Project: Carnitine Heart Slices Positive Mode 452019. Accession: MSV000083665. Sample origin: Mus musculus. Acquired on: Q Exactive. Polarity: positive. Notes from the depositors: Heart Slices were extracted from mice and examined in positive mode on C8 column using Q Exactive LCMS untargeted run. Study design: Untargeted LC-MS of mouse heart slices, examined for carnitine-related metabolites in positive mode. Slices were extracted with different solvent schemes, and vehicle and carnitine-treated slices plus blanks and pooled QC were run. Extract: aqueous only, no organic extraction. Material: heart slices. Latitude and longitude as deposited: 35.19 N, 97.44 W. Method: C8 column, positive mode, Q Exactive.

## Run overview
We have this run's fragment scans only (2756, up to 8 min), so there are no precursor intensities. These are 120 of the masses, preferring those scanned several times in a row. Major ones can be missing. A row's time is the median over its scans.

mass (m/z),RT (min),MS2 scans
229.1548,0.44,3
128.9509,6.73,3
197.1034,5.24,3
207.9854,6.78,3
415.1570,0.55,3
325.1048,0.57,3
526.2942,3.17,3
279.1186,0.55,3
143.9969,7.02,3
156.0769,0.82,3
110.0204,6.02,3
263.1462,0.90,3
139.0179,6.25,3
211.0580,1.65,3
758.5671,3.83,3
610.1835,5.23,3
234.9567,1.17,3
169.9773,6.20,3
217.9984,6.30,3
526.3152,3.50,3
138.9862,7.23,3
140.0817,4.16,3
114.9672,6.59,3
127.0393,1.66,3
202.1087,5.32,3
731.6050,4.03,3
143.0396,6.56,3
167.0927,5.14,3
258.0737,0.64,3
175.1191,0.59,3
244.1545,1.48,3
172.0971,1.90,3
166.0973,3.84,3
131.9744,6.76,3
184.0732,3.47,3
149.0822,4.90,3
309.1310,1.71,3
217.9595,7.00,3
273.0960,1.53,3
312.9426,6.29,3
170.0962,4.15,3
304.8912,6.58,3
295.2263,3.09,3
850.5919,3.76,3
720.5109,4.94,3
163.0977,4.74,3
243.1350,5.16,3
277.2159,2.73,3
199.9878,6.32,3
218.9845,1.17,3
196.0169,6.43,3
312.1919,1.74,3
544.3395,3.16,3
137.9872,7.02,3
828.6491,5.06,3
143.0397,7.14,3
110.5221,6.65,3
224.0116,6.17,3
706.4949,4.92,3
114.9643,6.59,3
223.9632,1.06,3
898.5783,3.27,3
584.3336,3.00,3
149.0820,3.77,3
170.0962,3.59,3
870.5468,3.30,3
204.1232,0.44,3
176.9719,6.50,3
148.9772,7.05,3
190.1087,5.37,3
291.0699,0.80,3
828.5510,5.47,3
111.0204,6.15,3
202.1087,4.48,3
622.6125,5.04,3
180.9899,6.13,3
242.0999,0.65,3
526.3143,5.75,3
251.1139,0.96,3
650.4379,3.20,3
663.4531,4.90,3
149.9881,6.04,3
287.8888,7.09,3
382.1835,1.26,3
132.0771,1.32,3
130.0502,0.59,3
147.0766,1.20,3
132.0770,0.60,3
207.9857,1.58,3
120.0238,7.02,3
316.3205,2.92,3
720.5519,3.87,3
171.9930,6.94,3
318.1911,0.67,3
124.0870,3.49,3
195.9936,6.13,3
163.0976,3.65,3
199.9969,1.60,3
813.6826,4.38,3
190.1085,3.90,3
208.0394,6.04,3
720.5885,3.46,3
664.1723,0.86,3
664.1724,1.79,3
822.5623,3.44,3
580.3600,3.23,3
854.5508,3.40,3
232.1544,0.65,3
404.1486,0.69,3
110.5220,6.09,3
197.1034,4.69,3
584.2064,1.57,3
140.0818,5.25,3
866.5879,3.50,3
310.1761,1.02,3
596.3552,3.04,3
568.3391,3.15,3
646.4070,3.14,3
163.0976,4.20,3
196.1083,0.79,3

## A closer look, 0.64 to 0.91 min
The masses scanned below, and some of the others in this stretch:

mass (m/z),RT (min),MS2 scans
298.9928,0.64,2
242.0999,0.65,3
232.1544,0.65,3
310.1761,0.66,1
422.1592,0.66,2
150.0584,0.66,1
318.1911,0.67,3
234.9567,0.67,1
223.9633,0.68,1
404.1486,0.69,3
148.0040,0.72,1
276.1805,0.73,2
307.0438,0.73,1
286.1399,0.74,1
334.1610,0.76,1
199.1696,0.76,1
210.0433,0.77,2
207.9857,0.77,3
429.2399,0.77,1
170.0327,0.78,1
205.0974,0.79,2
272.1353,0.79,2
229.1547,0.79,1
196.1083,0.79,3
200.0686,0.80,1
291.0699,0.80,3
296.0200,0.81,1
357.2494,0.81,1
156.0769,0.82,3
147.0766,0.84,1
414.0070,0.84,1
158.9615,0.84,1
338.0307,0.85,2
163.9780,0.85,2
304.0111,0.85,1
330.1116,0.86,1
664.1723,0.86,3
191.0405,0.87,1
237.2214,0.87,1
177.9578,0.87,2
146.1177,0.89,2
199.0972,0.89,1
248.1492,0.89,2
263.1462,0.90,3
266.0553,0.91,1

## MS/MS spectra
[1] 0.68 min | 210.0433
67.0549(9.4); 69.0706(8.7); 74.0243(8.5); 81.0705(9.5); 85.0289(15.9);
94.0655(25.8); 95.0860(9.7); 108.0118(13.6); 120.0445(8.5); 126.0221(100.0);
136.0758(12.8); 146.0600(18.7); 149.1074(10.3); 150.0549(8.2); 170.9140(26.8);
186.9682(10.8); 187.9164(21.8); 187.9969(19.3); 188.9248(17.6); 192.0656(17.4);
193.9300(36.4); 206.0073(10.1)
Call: By mass alone: 94.0655 C6H8N+, 85.0289 C4H5O2+, 81.0705 C6H9+, 74.0243 C2H4NO2+, 69.0706 C5H9+, 67.0549 C5H7+.

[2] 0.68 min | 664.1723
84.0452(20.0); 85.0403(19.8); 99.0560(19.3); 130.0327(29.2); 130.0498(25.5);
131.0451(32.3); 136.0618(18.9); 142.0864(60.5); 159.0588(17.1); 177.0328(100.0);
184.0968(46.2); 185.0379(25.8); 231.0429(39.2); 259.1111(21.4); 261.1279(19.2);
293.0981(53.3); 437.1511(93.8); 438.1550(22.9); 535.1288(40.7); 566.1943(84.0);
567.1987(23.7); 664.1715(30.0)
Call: By mass alone: 130.0498 C5H8NO3+, 99.0560 C4H7N2O+, 85.0403 C3H5N2O+, 84.0452 C4H6NO+. Commonly read as 84.0452 (glutamate or glutamine fragment), though other structures fit.

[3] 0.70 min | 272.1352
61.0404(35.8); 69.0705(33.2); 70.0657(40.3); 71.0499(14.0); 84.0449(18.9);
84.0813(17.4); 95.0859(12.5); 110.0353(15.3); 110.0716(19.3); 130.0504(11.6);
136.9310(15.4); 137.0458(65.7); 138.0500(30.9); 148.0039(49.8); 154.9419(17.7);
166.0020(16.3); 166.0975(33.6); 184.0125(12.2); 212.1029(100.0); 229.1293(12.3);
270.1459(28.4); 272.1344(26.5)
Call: Precursor loses HNCO to 229.1293. By mass alone: 166.0975 C8H12N3O+, 110.0716 C5H8N3+, 71.0499 C4H7O+, 70.0657 C4H8N+, 69.0705 C5H9+. Commonly read as 110.0716 (histidine immonium), 70.0657 (proline immonium), though other structures fit.

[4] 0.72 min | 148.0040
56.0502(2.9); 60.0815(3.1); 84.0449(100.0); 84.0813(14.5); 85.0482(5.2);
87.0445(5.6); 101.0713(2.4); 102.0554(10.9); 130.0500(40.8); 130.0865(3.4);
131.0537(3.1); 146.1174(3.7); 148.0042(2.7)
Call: Ion formula probably C2H7NNaO3S+. The call may need more than this one scan. Much of the strong signal is not assigned to this ion.

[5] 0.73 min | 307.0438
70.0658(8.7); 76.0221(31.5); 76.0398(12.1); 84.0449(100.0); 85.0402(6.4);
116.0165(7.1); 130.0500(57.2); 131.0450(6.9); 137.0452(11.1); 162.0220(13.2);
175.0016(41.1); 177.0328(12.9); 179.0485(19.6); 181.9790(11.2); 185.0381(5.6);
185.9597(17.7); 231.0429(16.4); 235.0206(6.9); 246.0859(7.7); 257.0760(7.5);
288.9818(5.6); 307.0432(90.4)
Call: Ranked ion formulas (unconfirmed): C8H12N4O7P+, score 0.26. Precursor loses C5H8O4 to 175.0016. By mass alone: 130.0500 C5H8NO3+, 85.0402 C3H5N2O+, 84.0449 C4H6NO+, 76.0398 C2H6NO2+, 70.0658 C4H8N+. Commonly read as 84.0449 (glutamate or glutamine fragment), though other structures fit.

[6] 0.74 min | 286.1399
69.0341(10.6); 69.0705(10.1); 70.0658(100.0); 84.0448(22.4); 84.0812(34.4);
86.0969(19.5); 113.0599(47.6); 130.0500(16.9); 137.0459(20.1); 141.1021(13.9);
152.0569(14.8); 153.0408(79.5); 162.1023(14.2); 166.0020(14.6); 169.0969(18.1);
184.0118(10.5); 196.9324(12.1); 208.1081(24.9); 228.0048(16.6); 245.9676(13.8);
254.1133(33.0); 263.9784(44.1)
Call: Ion formula probably C12H20N3O5+. The call may need more than this one scan. Confidence 0.60.
Peak formulas, by exact mass: 254.1133 = C11H16N3O4+ (loss of CH4O); 208.1081 = C10H14N3O2+ (loss of C2H6O3); 184.0118 = C6H4N2O5+•; 169.0969 = C8H13N2O2+; 162.1023 = C9H12N3+; 141.1021 = C7H13N2O+; 137.0459 = C4H9O5+; 130.0500 = C5H8NO3+; 113.0599 = C6H9O2+; 86.0969 = C5H12N+; 84.0812 = C5H10N+; 84.0448 = C4H6NO+; 70.0658 = C4H8N+; 69.0705 = C5H9+; 69.0341 = C4H5O+
Structure candidates for C12H19N3O5 [M+H]+, most likely first: CC(=O)NCCc1cn(C2OC(CO)C(O)C2O)cn1 (in silico) (0.11); something else (0.89)

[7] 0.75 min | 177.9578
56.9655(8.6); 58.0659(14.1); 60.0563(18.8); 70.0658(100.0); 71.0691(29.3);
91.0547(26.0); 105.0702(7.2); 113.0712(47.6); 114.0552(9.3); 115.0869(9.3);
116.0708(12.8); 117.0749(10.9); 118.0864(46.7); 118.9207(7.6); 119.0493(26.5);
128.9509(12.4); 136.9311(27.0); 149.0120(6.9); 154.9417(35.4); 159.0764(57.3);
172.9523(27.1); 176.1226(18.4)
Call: Not annotated.

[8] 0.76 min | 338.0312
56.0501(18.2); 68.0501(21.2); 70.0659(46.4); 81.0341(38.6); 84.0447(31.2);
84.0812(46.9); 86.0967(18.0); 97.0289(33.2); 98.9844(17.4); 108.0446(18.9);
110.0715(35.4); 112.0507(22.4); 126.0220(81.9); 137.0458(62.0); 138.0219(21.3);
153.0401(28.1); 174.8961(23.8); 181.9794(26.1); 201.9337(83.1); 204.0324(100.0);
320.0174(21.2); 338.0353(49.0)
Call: By mass alone: 112.0507 C4H6N3O+, 110.0715 C5H8N3+, 97.0289 C5H5O2+, 86.0967 C5H12N+, 84.0812 C5H10N+, 84.0447 C4H6NO+, 81.0341 C5H5O+, 70.0659 C4H8N+, 68.0501 C4H6N+, 56.0501 C3H6N+. Commonly read as 110.0715 (histidine immonium), 86.0967 (leucine or isoleucine immonium), 84.0812 (lysine or pipecolate immonium), though other structures fit.

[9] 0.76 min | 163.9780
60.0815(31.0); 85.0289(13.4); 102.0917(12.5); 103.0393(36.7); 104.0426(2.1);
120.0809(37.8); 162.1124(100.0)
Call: Ion formula probably C2H7KNO3S+. Another ion of the same compound would help confirm this. Much of the strong signal is not assigned to this ion.

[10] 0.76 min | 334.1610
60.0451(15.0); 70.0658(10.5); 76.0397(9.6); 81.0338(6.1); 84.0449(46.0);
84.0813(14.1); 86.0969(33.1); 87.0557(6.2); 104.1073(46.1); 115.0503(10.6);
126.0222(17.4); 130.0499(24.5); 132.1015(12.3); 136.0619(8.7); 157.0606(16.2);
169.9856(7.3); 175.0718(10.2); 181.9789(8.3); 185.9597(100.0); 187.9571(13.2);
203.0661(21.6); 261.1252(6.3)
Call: By mass alone: 157.0606 C6H9N2O3+, 130.0499 C5H8NO3+, 115.0503 C4H7N2O2+, 104.1073 C5H14NO+, 87.0557 C3H7N2O+, 86.0969 C5H12N+, 84.0813 C5H10N+, 84.0449 C4H6NO+, 81.0338 C5H5O+, 76.0397 C2H6NO2+, 70.0658 C4H8N+, 60.0451 C2H6NO+. Commonly read as 104.1073 (choline), 86.0969 (leucine or isoleucine immonium), 84.0449 (glutamate or glutamine fragment), though other structures fit.

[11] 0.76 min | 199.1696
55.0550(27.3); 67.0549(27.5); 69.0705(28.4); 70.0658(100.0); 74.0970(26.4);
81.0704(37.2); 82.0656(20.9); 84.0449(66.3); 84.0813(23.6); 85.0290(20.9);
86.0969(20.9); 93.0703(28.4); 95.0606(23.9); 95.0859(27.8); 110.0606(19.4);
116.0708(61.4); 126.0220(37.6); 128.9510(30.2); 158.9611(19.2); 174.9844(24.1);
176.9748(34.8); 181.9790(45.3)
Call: By mass alone: 95.0859 C7H11+, 85.0290 C4H5O2+, 81.0704 C6H9+, 69.0705 C5H9+, 67.0549 C5H7+, 55.0550 C4H7+.

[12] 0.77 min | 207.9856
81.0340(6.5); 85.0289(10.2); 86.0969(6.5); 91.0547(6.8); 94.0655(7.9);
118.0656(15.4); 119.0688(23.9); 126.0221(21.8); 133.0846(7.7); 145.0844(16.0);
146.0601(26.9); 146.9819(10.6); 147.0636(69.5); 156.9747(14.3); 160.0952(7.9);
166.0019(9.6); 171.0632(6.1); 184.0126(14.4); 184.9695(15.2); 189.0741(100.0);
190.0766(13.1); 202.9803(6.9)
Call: Not annotated.

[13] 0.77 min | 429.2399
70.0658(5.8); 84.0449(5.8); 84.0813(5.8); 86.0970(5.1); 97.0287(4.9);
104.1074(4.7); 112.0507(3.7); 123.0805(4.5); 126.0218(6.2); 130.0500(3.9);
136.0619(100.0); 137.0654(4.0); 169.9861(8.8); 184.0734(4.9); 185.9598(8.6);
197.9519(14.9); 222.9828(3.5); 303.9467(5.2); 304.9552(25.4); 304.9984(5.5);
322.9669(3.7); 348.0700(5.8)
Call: By mass alone: 86.0970 C5H12N+, 84.0813 C5H10N+, 84.0449 C4H6NO+, 70.0658 C4H8N+.

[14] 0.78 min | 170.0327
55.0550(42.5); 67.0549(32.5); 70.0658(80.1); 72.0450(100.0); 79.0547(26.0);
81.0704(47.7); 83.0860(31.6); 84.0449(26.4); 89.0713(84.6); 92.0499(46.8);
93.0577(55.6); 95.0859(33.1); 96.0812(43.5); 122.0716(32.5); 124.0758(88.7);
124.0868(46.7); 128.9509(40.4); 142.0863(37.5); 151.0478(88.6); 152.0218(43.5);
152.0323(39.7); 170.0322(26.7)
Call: The ion is C4H9KN3O2+. Another ion of the same compound would help confirm this.

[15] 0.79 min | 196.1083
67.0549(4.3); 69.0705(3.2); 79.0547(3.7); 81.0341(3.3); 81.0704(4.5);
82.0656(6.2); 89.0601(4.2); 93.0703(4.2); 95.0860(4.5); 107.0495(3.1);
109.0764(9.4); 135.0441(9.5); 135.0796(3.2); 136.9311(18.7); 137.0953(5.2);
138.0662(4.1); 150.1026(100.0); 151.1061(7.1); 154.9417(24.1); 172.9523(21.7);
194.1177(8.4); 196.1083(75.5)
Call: Ion C9H14N3O2+, likely [M+H]+ of C9H13N3O2; structure open. Confidence 0.75.
Peak formulas, by exact mass: 196.1083 = C9H14N3O2+ (precursor); 150.1026 = C8H12N3+ (loss of CH2O2); 138.0662 = C6H8N3O+ (loss of C3H6O); 135.0441 = C8H7O2+ (loss of CH7N3); 109.0764 = C6H9N2+ (loss of C3H5NO2); 95.0860 = C7H11+; 93.0703 = C7H9+; 82.0656 = C5H8N+; 81.0704 = C6H9+; 67.0549 = C5H7+

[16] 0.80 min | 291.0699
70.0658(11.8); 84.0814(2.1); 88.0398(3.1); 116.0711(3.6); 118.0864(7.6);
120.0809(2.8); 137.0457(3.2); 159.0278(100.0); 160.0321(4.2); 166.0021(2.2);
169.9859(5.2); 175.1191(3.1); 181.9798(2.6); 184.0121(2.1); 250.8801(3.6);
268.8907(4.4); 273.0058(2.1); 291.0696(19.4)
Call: [M+Na]+ of C10H12N4O5, probably Inosine, O=c1nc[nH]c2c1ncn2C1OC(CO)C(O)C1O. Confidence 0.71.
Peak formulas, by exact mass: 291.0696 = C10H12N4NaO5+ (precursor); 159.0278 = C5H4N4NaO+; 70.0658 = C4H8N+
Structure candidates for C10H12N4O5 [M+Na]+, most likely first: Inosine, O=c1nc[nH]c2c1ncn2C1OC(CO)C(O)C1O (0.71); Allopurinol riboside, OCC1OC(n2ncc3c(O)ncnc32)C(O)C1O (0.04); something else (0.25)

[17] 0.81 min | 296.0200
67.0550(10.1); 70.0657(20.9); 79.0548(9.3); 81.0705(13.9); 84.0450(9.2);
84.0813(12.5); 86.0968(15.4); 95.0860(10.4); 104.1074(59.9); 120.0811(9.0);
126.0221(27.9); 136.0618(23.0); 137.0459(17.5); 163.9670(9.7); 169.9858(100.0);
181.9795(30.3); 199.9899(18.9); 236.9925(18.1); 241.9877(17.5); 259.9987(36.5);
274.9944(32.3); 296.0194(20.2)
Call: By mass alone: 95.0860 C7H11+, 86.0968 C5H12N+, 84.0813 C5H10N+, 84.0450 C4H6NO+, 81.0705 C6H9+, 79.0548 C6H7+, 70.0657 C4H8N+, 67.0550 C5H7+. Commonly read as 86.0968 (leucine or isoleucine immonium), 70.0657 (proline immonium), though other structures fit.

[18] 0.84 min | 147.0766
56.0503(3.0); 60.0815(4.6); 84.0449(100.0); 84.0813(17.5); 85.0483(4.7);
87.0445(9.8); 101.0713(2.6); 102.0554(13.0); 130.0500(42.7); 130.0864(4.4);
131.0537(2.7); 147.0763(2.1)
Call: Glutamine, C5H10N2O3, [M+H]+, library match (level 2). SMILES C(N)(CCC(=N)O)C(=O)O Isomers are not excluded.
Peak formulas, by exact mass: 147.0763 = C5H11N2O3+ (precursor); 130.0500 = C5H8NO3+ (loss of NH3); 102.0554 = C4H8NO2+ (loss of CH3NO); 101.0713 = C4H9N2O+ (loss of CH2O2); 84.0449 = C4H6NO+ (loss of CH5NO2); 56.0503 = C3H6N+ (loss of C2H5NO3)

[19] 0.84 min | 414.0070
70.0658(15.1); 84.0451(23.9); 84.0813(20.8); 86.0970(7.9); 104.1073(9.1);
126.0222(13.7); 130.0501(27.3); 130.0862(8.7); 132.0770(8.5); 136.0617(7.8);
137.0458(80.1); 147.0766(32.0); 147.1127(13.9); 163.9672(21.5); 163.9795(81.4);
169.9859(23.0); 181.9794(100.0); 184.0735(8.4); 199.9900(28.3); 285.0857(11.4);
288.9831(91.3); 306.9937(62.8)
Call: By mass alone: 147.1127 C6H15N2O2+, 147.0766 C5H11N2O3+, 130.0501 C5H8NO3+, 104.1073 C5H14NO+, 86.0970 C5H12N+, 84.0813 C5H10N+, 84.0451 C4H6NO+, 70.0658 C4H8N+. Commonly read as 84.0813 (lysine or pipecolate immonium), 84.0451 (glutamate or glutamine fragment), 70.0658 (proline immonium), though other structures fit.

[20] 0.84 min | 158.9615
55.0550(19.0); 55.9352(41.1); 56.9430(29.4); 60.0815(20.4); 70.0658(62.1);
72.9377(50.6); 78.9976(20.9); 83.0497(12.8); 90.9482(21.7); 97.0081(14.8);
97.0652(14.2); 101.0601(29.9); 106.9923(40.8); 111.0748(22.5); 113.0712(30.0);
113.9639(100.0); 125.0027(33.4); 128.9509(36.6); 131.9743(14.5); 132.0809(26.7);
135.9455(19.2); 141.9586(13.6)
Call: Likely salt cluster ion. Confidence 0.95.

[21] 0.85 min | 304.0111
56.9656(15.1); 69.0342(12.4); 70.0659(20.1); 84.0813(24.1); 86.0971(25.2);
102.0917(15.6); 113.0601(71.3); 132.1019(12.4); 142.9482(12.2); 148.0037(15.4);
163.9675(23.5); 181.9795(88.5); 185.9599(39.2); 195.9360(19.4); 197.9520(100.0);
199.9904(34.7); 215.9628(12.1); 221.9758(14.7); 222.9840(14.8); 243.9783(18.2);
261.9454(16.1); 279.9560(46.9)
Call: By mass alone: 86.0971 C5H12N+, 84.0813 C5H10N+, 70.0659 C4H8N+, 69.0342 C4H5O+. Commonly read as 86.0971 (leucine or isoleucine immonium), 84.0813 (lysine or pipecolate immonium), 70.0659 (proline immonium), though other structures fit.

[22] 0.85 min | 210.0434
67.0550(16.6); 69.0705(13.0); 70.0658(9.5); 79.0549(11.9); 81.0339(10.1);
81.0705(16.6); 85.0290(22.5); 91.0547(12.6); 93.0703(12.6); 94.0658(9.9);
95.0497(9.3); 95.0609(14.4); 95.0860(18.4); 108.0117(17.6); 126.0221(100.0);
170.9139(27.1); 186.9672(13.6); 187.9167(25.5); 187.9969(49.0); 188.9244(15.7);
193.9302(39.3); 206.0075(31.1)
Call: By mass alone: 95.0609 C5H7N2+, 95.0497 C6H7O+, 94.0658 C6H8N+, 93.0703 C7H9+, 91.0547 C7H7+, 85.0290 C4H5O2+, 81.0705 C6H9+, 81.0339 C5H5O+, 79.0549 C6H7+, 70.0658 C4H8N+, 69.0705 C5H9+, 67.0550 C5H7+.

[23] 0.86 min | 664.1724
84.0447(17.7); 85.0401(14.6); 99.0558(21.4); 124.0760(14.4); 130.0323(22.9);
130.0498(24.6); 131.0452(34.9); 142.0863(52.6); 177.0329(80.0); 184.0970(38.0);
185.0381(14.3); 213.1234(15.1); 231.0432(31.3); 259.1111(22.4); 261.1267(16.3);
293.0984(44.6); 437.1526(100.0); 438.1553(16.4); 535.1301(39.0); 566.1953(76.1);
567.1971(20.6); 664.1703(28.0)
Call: Precursor loses C5H7NO3 to 535.1301. By mass alone: 130.0498 C5H8NO3+, 99.0558 C4H7N2O+, 85.0401 C3H5N2O+, 84.0447 C4H6NO+. Commonly read as 84.0447 (glutamate or glutamine fragment), though other structures fit.

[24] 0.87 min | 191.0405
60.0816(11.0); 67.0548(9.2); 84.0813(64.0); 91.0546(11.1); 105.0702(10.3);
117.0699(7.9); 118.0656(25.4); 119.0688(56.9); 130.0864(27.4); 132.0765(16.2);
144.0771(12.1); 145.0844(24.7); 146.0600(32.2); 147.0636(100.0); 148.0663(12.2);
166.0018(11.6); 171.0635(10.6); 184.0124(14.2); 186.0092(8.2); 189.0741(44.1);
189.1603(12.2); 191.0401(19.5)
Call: Appears at about the same time as scan 18, and together they fit one molecule, C5H10N2O3, as [M+H]+ there and [M+2Na-H]+ here. Going by this scan only: By mass alone: 118.0656 C8H8N+, 117.0699 C9H9+.

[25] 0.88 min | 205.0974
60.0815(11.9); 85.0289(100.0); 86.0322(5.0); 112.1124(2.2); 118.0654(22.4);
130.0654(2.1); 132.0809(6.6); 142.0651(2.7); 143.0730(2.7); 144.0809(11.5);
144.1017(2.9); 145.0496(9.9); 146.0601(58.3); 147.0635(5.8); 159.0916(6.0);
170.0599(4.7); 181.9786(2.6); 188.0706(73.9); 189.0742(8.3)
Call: The ion is C11H13N2O2+. Confidence 1.00.
Peak formulas, by exact mass: 188.0706 = C11H10NO2+ (loss of NH3); 170.0599 = C11H8NO+ (loss of H2O + NH3); 159.0916 = C10H11N2+ (loss of CH2O2); 146.0601 = C9H8NO+ (loss of C2H5NO); 144.0809 = C10H10N+ (loss of CH3NO2); 132.0809 = C9H10N+ (loss of C2H3NO2); 118.0654 = C8H8N+ (loss of C3H5NO2); 85.0289 = C4H5O2+

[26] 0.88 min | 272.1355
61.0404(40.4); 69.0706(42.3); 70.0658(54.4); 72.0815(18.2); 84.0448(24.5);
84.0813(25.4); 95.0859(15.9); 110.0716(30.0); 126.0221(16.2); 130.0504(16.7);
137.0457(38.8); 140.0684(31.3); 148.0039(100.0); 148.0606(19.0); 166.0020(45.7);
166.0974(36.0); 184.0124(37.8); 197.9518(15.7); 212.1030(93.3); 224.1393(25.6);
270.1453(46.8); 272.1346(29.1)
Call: By mass alone: 166.0974 C8H12N3O+, 95.0859 C7H11+, 84.0813 C5H10N+, 84.0448 C4H6NO+, 72.0815 C4H10N+, 70.0658 C4H8N+, 69.0706 C5H9+. Commonly read as 84.0813 (lysine or pipecolate immonium), 84.0448 (glutamate or glutamine fragment), 70.0658 (proline immonium), though other structures fit.

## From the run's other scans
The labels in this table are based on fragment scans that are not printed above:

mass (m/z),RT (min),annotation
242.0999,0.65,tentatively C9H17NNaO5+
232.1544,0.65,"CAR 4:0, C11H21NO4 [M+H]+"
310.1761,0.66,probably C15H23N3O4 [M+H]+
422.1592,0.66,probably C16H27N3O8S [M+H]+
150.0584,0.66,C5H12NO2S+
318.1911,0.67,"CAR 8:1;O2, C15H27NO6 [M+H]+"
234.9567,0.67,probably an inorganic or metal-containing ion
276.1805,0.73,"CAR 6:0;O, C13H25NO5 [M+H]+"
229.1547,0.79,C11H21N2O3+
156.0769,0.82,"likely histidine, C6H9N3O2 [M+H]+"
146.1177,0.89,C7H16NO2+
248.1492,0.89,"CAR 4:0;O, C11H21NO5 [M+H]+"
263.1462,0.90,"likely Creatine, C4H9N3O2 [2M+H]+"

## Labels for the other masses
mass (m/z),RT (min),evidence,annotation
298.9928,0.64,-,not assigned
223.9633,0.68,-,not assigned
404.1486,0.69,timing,probably [M+H-H2O]+ of the molecule that gives 422.1592 (C16H27N3O8S)
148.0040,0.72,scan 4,tentatively C2H7NNaO3S+ (the spectrum may be mixed)
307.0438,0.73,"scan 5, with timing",probably [M+K]+ of the molecule that gives 291.0699 (likely Inosine)
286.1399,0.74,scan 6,tentatively C12H20N3O5+
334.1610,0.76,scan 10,not assigned
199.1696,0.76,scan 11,not assigned
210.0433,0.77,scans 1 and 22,not assigned
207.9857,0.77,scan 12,not assigned
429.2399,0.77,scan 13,not assigned
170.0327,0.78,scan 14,probably C4H9KN3O2+
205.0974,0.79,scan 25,C11H13N2O2+
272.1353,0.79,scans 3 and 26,not assigned
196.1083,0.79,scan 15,probably C9H13N3O2 [M+H]+
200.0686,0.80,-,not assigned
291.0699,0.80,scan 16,"likely Inosine, C10H12N4O5 [M+Na]+"
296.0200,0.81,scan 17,not assigned
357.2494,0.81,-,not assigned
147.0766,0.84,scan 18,"putatively Glutamine, C5H10N2O3 [M+H]+"
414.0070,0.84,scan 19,not assigned
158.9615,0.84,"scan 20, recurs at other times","probably a salt cluster ion (perhaps background, or a peak's tail)"
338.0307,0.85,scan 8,not assigned
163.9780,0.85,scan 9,tentatively C2H7KNO3S+ (the spectrum may be mixed)
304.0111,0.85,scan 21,not assigned
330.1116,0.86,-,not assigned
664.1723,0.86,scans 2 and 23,not assigned
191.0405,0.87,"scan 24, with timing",probably [M+2Na-H]+ of the molecule that gives 147.0766 (putatively Glutamine)
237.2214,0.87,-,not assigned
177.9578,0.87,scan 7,not assigned
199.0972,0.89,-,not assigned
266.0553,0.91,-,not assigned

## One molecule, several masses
- At 0.66 min, 2 masses probably come from one molecule, C16H27N3O8S: 422.1592 [M+H]+ and 404.1486 [M+H-H2O]+.
- At 0.80 min, 2 masses probably come from one molecule, likely Inosine (C10H12N4O5): 291.0699 [M+Na]+ and 307.0438 [M+K]+.
- At 0.84 min, 2 masses probably come from one molecule, putatively Glutamine (C5H10N2O3): 147.0766 [M+H]+ and 191.0405 [M+2Na-H]+.